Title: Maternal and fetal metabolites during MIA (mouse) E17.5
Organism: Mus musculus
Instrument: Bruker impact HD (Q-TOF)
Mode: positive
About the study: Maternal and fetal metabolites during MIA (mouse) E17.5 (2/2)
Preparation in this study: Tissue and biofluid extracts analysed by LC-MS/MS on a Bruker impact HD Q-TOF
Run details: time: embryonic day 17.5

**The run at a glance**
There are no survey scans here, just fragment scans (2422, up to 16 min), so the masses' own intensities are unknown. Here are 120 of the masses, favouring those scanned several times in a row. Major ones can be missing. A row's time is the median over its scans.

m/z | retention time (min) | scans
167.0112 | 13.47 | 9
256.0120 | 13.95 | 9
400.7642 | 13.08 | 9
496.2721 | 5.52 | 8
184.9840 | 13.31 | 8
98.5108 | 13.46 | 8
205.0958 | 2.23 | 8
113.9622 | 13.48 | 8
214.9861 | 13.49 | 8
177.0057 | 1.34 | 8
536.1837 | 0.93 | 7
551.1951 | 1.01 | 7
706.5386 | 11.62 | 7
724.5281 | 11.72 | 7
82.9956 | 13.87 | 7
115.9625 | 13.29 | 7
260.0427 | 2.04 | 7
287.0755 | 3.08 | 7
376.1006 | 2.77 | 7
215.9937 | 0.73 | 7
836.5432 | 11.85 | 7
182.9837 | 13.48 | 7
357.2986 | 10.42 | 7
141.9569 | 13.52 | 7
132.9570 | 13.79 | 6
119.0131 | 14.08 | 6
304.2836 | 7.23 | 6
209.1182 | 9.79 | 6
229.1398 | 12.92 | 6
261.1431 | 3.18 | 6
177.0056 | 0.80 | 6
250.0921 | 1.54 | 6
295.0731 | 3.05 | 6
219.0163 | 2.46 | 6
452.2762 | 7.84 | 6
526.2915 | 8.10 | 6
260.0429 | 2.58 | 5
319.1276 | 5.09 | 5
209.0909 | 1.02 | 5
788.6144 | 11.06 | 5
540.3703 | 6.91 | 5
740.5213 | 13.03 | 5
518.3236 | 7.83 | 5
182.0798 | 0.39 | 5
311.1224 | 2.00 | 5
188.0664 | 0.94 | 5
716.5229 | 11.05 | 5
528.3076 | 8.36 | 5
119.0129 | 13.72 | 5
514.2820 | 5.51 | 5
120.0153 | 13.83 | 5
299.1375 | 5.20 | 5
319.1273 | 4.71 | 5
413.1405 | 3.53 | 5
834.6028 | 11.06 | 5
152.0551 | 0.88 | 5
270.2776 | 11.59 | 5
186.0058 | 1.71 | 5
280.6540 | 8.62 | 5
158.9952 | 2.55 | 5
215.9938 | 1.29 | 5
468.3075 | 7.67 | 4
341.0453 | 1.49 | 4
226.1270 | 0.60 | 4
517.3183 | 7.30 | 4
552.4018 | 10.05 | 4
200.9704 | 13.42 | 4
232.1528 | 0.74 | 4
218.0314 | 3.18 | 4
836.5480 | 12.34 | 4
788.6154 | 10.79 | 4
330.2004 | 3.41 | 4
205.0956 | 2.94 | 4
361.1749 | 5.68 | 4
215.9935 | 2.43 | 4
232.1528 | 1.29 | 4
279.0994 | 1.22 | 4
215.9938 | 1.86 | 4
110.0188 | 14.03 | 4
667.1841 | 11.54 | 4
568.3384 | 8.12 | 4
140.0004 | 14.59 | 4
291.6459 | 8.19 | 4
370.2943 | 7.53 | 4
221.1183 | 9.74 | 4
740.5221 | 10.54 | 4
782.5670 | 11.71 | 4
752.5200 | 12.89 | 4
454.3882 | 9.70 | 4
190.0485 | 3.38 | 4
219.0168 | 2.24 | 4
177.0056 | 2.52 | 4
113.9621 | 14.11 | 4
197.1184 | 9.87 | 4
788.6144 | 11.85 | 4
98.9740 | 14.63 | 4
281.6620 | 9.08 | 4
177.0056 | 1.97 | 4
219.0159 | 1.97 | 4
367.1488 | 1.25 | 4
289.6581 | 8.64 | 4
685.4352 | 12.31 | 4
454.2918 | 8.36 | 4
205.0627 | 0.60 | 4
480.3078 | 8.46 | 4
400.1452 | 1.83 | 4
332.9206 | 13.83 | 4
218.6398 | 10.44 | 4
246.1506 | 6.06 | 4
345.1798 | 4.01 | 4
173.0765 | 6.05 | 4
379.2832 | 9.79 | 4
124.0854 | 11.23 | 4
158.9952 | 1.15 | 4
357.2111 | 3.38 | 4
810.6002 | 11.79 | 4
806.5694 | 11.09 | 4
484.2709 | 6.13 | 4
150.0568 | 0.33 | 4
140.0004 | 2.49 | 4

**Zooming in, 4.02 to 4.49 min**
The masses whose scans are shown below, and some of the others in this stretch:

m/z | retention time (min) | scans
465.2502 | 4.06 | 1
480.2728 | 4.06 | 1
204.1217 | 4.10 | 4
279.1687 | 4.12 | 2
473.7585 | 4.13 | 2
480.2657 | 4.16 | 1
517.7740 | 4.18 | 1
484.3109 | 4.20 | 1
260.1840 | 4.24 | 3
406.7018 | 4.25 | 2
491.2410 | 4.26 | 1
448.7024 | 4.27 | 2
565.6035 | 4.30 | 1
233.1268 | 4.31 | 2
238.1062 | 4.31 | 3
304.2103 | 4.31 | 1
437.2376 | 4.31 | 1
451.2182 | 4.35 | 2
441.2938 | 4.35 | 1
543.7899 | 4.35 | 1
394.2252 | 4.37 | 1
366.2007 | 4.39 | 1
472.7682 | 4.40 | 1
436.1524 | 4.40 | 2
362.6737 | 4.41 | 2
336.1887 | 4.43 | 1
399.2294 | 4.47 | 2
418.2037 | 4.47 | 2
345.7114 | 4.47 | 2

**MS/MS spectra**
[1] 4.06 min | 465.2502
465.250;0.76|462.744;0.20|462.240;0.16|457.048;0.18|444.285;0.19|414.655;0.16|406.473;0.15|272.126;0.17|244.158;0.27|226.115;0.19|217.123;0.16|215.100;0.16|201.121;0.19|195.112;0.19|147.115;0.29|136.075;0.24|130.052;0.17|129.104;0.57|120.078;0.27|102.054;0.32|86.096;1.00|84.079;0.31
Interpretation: By mass alone: 136.075 C8H10NO+, 102.054 C4H8NO2+, 86.096 C5H12N+, 84.079 C5H10N+. Possible markers: 136.075 (tyrosine immonium), 86.096 (leucine or isoleucine immonium), 84.079 (lysine or pipecolate immonium).

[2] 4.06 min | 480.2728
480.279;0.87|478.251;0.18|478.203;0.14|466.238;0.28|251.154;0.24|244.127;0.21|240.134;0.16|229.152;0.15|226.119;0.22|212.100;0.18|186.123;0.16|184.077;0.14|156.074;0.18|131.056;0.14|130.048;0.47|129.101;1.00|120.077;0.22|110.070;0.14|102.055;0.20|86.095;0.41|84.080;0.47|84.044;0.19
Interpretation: By mass alone: 130.048 C5H8NO3+, 86.095 C5H12N+, 84.080 C5H10N+, 84.044 C4H6NO+. Possible markers: 86.095 (leucine or isoleucine immonium), 84.080 (lysine or pipecolate immonium), 84.044 (glutamate or glutamine fragment).

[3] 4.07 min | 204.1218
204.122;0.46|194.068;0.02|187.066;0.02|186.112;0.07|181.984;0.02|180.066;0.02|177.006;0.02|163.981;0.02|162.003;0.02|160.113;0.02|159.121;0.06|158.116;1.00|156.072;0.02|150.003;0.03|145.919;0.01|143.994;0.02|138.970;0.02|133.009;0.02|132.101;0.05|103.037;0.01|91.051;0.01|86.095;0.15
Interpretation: Ion formula probably C9H18NO4+. This scan alone may not settle the call.
Annotated peaks: 86.095: C5H12N+ | 132.101: C6H14NO2+ (loss of C3H4O2) | 158.116: C8H16NO2+ (loss of CH2O2) | 204.122: precursor

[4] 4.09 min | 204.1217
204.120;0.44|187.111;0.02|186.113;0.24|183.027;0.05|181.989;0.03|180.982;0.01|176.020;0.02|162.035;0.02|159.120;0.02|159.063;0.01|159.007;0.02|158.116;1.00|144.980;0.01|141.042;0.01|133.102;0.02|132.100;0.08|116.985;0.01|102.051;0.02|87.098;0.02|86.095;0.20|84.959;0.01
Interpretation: Ion formula probably C9H18NO4+. This scan alone may not settle the call.
Annotated peaks: 86.095: C5H12N+ | 132.100: C6H14NO2+ (loss of C3H4O2) | 158.116: C8H16NO2+ (loss of CH2O2) | 204.120: precursor

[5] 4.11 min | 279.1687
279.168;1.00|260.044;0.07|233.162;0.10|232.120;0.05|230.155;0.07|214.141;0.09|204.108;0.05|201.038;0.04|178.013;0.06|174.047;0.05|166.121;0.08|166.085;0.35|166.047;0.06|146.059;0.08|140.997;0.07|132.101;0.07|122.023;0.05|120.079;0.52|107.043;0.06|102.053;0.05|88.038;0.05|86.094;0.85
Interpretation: Tentatively H-Ile-Phe, CCC(C)C(N)C(=O)NC(Cc1ccccc1)C(=O)O or a related isomer (C15H22N2O3, [M+H]+). Likely class: Carboxylic acids and derivatives.
Structure candidates for C15H22N2O3 [M+H]+, most likely first: H-Ile-Phe, CCC(C)C(N)C(=O)NC(Cc1ccccc1)C(=O)O 0.25 | H-Leu-Phe-OH, CC(C)CC(N)C(=O)NC(Cc1ccccc1)C(=O)O 0.22 | not listed 0.53
Annotated peaks: 86.094: C5H12N+ | 88.038: C3H6NO2+ | 102.053: C4H8NO2+ | 120.079: C8H10N+ | 122.023: C6H4NO2+ | 132.101: C6H14NO2+ | 146.059: C9H8NO+ | 166.085: C9H12NO2+ | 166.121: C10H16NO+ | 214.141: C11H20NO3+ (loss of C4H3N) | 233.162: C14H21N2O+ (loss of CH2O2) | 279.168: precursor

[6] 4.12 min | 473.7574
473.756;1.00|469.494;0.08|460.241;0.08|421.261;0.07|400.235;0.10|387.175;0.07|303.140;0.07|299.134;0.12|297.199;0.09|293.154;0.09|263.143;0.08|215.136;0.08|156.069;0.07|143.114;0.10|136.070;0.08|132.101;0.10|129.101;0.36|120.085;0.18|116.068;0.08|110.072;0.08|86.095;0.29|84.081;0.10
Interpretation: By mass alone: 132.101 C6H14NO2+, 86.095 C5H12N+, 84.081 C5H10N+. Possible markers: 86.095 (leucine or isoleucine immonium), 84.081 (lysine or pipecolate immonium).

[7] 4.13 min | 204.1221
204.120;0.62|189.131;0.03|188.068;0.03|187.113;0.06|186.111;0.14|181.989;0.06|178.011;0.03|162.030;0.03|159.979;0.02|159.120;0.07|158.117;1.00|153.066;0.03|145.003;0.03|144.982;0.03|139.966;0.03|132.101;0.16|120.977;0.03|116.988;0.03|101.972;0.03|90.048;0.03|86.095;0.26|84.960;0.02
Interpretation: Ion formula probably C9H18NO4+. This scan alone may not settle the call.
Annotated peaks: 86.095: C5H12N+ | 132.101: C6H14NO2+ (loss of C3H4O2) | 158.117: C8H16NO2+ (loss of CH2O2) | 186.111: C9H16NO3+ (loss of H2O) | 204.120: precursor

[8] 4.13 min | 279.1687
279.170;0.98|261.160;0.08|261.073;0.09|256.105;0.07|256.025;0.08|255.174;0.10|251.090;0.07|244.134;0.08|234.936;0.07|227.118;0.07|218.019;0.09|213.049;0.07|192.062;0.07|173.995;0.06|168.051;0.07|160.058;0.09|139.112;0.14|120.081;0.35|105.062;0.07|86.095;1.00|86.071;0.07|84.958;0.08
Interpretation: C15H23N2O3+; most likely C15H22N2O3 as [M+H]+. No structure assigned.
Annotated peaks: 86.095: C5H12N+ | 120.081: C8H10N+ | 279.170: precursor

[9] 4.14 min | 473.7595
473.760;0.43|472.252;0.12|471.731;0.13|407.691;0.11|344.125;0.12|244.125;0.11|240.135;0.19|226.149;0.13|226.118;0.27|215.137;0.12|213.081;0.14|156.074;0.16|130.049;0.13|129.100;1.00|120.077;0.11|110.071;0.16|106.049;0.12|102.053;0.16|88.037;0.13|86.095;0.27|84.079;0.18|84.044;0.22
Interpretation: By mass alone: 130.049 C5H8NO3+, 106.049 C3H8NO3+, 102.053 C4H8NO2+, 86.095 C5H12N+, 84.079 C5H10N+, 84.044 C4H6NO+. Possible markers: 86.095 (leucine or isoleucine immonium), 84.079 (lysine or pipecolate immonium), 84.044 (glutamate or glutamine fragment).

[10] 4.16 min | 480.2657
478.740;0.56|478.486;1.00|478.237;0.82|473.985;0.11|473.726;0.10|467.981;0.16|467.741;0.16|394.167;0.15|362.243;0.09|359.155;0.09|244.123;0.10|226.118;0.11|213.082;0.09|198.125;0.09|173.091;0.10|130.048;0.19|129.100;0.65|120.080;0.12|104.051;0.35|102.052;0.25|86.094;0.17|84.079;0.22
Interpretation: By mass alone: 130.048 C5H8NO3+, 120.080 C8H10N+, 84.079 C5H10N+. Possible markers: 84.079 (lysine or pipecolate immonium).

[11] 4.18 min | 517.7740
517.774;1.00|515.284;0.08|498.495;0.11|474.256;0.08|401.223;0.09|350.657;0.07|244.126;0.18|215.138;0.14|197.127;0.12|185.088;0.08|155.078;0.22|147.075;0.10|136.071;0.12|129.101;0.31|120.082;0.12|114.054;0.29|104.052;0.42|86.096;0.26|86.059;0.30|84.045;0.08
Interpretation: By mass alone: 114.054 C5H8NO2+, 86.096 C5H12N+, 86.059 C4H8NO+, 84.045 C4H6NO+. Possible markers: 86.096 (leucine or isoleucine immonium), 84.045 (glutamate or glutamine fragment).

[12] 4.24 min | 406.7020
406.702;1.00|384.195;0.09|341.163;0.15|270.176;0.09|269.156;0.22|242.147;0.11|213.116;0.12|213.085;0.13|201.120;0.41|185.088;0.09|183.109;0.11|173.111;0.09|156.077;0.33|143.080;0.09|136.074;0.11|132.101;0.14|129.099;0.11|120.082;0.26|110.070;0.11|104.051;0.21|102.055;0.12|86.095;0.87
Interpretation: By mass alone: 132.101 C6H14NO2+, 102.055 C4H8NO2+, 86.095 C5H12N+. Possible markers: 86.095 (leucine or isoleucine immonium).

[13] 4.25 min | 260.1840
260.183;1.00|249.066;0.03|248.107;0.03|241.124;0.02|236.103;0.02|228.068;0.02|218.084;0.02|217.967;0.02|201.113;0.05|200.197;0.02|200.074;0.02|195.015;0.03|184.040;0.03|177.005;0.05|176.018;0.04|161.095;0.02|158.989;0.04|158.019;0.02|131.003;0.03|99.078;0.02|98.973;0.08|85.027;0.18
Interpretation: Ion formula probably C13H26NO4+.

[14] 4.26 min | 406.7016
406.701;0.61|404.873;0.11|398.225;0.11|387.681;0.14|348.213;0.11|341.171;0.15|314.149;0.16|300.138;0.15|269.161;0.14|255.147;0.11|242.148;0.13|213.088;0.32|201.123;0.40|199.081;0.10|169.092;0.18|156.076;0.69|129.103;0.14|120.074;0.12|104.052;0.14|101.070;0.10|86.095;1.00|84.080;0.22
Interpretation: By mass alone: 101.070 C4H9N2O+, 86.095 C5H12N+, 84.080 C5H10N+. Possible markers: 86.095 (leucine or isoleucine immonium), 84.080 (lysine or pipecolate immonium).

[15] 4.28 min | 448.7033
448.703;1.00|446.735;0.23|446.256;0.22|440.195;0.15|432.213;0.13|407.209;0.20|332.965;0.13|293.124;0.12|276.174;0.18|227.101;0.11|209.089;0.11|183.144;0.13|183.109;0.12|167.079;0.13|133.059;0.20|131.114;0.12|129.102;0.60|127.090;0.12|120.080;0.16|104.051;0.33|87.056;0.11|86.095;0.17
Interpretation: By mass alone: 129.102 C6H13N2O+, 120.080 C8H10N+, 86.095 C5H12N+. Possible markers: 120.080 (phenylalanine immonium), 86.095 (leucine or isoleucine immonium).

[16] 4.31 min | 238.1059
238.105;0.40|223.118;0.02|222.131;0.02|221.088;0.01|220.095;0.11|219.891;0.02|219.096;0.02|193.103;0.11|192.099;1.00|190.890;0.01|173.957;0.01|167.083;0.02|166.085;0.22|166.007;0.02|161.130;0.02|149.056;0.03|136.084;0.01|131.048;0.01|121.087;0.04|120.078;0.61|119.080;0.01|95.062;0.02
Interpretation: Ion formula probably C10H17NNaO4+. Another ion of the same compound would help confirm this.

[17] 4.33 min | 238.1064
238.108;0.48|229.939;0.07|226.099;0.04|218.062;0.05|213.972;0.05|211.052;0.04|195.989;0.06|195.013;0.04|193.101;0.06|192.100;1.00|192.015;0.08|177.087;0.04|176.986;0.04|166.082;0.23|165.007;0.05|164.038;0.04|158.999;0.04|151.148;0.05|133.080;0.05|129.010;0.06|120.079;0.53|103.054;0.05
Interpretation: Ion formula probably C12H16NO4+. The call may need more than this one scan.
Structure candidates for C12H15NO4 [M+H]+, most likely first: N-lactoyl-phenylalanine, CC(O)C(=O)NC(Cc1ccccc1)C(=O)O 0.13 | not listed 0.87
Annotated peaks: 103.054: C8H7+ | 120.079: C8H10N+ | 192.100: C11H14NO2+ (loss of CH2O2) | 238.108: precursor

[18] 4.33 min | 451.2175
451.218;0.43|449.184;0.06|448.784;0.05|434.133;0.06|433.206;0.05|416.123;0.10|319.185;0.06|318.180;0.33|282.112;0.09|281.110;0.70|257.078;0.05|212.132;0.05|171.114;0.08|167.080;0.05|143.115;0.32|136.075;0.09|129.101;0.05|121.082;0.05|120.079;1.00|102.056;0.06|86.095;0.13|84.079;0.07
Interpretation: Ion formula probably C21H31N4O7+.
Structure candidates for C21H30N4O7 [M+H]+, most likely first: CC(=O)NCCCCC(N)C(=O)NC(Cc1ccccc1)C(=O)NC(CC(=O)O)C(=O)O (in silico) 0.04 | CCC(C)C(NC(=O)CN)C(=O)NC(Cc1ccccc1)C(=O)NC(CC(=O)O)C(=O)O (in silico) 0.03 | CC(C)CC(NC(=O)CN)C(=O)NC(Cc1ccccc1)C(=O)NC(CC(=O)O)C(=O)O (in silico) 0.03 | not listed 0.90
Annotated peaks: 84.079: C5H10N+ | 86.095: C5H12N+ | 120.079: C8H10N+ | 129.101: C6H13N2O+ | 136.075: C8H10NO+ | 167.080: C8H11N2O2+ | 257.078: C15H13O4+ | 281.110: C13H17N2O5+ | 433.206: C21H29N4O6+ (loss of H2O) | 451.218: precursor

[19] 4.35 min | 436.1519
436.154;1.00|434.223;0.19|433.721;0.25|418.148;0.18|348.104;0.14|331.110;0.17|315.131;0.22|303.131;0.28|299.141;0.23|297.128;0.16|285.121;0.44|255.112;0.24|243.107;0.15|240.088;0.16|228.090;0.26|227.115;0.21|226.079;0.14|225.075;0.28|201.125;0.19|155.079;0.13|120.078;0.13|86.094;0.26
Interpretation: Candidate ion formulas, none certain: C20H26N3O6S+, score 0.14.

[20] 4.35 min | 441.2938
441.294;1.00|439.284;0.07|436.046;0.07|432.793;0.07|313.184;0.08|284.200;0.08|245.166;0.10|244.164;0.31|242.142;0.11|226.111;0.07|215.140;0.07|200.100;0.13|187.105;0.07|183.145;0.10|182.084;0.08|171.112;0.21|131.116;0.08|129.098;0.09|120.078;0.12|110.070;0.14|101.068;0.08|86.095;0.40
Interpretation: By mass alone: 110.070 C5H8N3+, 86.095 C5H12N+. Possible markers: 110.070 (histidine immonium), 86.095 (leucine or isoleucine immonium).

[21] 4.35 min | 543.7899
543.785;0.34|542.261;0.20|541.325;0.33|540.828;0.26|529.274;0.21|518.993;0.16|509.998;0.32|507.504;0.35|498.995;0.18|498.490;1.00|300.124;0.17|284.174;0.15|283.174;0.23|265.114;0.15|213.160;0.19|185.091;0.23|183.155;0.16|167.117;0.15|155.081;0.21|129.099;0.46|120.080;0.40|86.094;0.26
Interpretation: By mass alone: 120.080 C8H10N+, 86.094 C5H12N+. Possible markers: 120.080 (phenylalanine immonium), 86.094 (leucine or isoleucine immonium).

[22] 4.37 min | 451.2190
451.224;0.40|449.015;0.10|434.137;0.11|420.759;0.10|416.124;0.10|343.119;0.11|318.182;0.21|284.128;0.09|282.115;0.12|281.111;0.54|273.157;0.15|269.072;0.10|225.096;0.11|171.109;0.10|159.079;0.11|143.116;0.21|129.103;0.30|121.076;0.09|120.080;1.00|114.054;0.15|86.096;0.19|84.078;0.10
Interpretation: Ion formula probably C21H31N4O7+. This scan alone may not settle the call.
Annotated peaks: 86.096: C5H12N+ | 114.054: C5H8NO2+ | 120.080: C8H10N+ | 121.076: C7H9N2+ | 143.116: C7H15N2O+ | 159.079: C11H11O+ | 273.157: C16H21N2O2+ | 281.111: C13H17N2O5+

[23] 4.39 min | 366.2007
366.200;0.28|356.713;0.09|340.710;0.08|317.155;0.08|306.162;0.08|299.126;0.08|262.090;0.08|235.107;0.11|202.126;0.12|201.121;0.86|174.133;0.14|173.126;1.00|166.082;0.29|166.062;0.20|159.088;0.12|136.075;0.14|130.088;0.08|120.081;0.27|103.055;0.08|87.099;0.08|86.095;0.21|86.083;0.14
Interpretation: C18H28N3O5+; most likely C18H27N3O5 as [M+H]+. No structure assigned.
Structure candidates for C18H27N3O5 [M+H]+, most likely first: Ser-Leu-Phe, CC(C)CC(NC(=O)C(N)CO)C(=O)NC(Cc1ccccc1)C(=O)O 0.15 | Ser-Ile-Phe, CCC(C)C(NC(=O)C(N)CO)C(=O)NC(Cc1ccccc1)C(=O)O 0.12 | Leu-Ser-Phe, CC(C)CC(N)C(=O)NC(CO)C(=O)NC(Cc1ccccc1)C(=O)O 0.07 | Thr-Val-Phe, CC(C)C(NC(=O)C(N)C(C)O)C(=O)NC(Cc1ccccc1)C(=O)O 0.05 | CC(C)CC(NC(=O)C(O)CN)C(=O)NC(Cc1ccccc1)C(=O)O 0.05 | not listed 0.56
Annotated peaks: 86.095: C5H12N+ | 120.081: C8H10N+ | 136.075: C8H10NO+ | 166.062: C9H10O3+• | 173.126: C8H17N2O2+ | 201.121: C9H17N2O3+ | 235.107: C12H15N2O3+ | 366.200: precursor

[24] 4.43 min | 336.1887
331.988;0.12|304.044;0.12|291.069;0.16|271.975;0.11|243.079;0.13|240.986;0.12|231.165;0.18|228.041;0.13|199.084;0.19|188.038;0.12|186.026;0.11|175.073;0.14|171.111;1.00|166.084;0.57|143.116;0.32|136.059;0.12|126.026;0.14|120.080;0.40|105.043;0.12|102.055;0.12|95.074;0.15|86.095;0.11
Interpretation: By mass alone: 120.080 C8H10N+, 102.055 C4H8NO2+, 86.095 C5H12N+. Possible markers: 120.080 (phenylalanine immonium).

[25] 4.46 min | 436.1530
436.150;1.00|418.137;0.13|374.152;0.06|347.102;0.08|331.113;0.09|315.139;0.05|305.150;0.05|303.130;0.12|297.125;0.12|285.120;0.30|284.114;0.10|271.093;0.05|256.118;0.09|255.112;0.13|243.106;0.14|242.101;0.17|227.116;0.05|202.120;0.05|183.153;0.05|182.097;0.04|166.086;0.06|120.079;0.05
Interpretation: By mass alone: 166.086 C9H12NO2+, 120.079 C8H10N+. Possible markers: 120.079 (phenylalanine immonium). Candidate ion formulas, none certain: C20H26N3O6S+, score 0.24.

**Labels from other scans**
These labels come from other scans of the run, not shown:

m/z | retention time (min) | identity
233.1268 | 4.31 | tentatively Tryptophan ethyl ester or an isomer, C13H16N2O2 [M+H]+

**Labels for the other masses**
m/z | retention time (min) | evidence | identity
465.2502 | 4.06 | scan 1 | unknown
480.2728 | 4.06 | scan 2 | unknown
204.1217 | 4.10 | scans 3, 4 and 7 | tentatively C9H18NO4+
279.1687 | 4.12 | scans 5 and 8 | tentatively H-Ile-Phe or an isomer, C15H22N2O3 [M+H]+
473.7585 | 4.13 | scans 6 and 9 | unknown
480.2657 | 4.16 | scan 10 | unknown
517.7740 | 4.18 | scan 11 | unknown
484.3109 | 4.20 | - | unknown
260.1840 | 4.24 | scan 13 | tentatively C13H26NO4+
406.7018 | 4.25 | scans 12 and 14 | unknown
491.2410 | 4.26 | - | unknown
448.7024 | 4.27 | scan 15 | unknown
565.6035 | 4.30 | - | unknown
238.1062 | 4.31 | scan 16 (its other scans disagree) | tentatively C10H17NNaO4+
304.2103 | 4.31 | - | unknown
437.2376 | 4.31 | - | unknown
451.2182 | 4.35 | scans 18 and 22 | tentatively C21H31N4O7+
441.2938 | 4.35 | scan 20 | unknown
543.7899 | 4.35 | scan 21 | unknown
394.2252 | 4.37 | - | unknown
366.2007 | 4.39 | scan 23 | probably C18H27N3O5 [M+H]+
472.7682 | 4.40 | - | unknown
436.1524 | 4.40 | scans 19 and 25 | unknown
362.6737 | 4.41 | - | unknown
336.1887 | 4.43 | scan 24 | unknown
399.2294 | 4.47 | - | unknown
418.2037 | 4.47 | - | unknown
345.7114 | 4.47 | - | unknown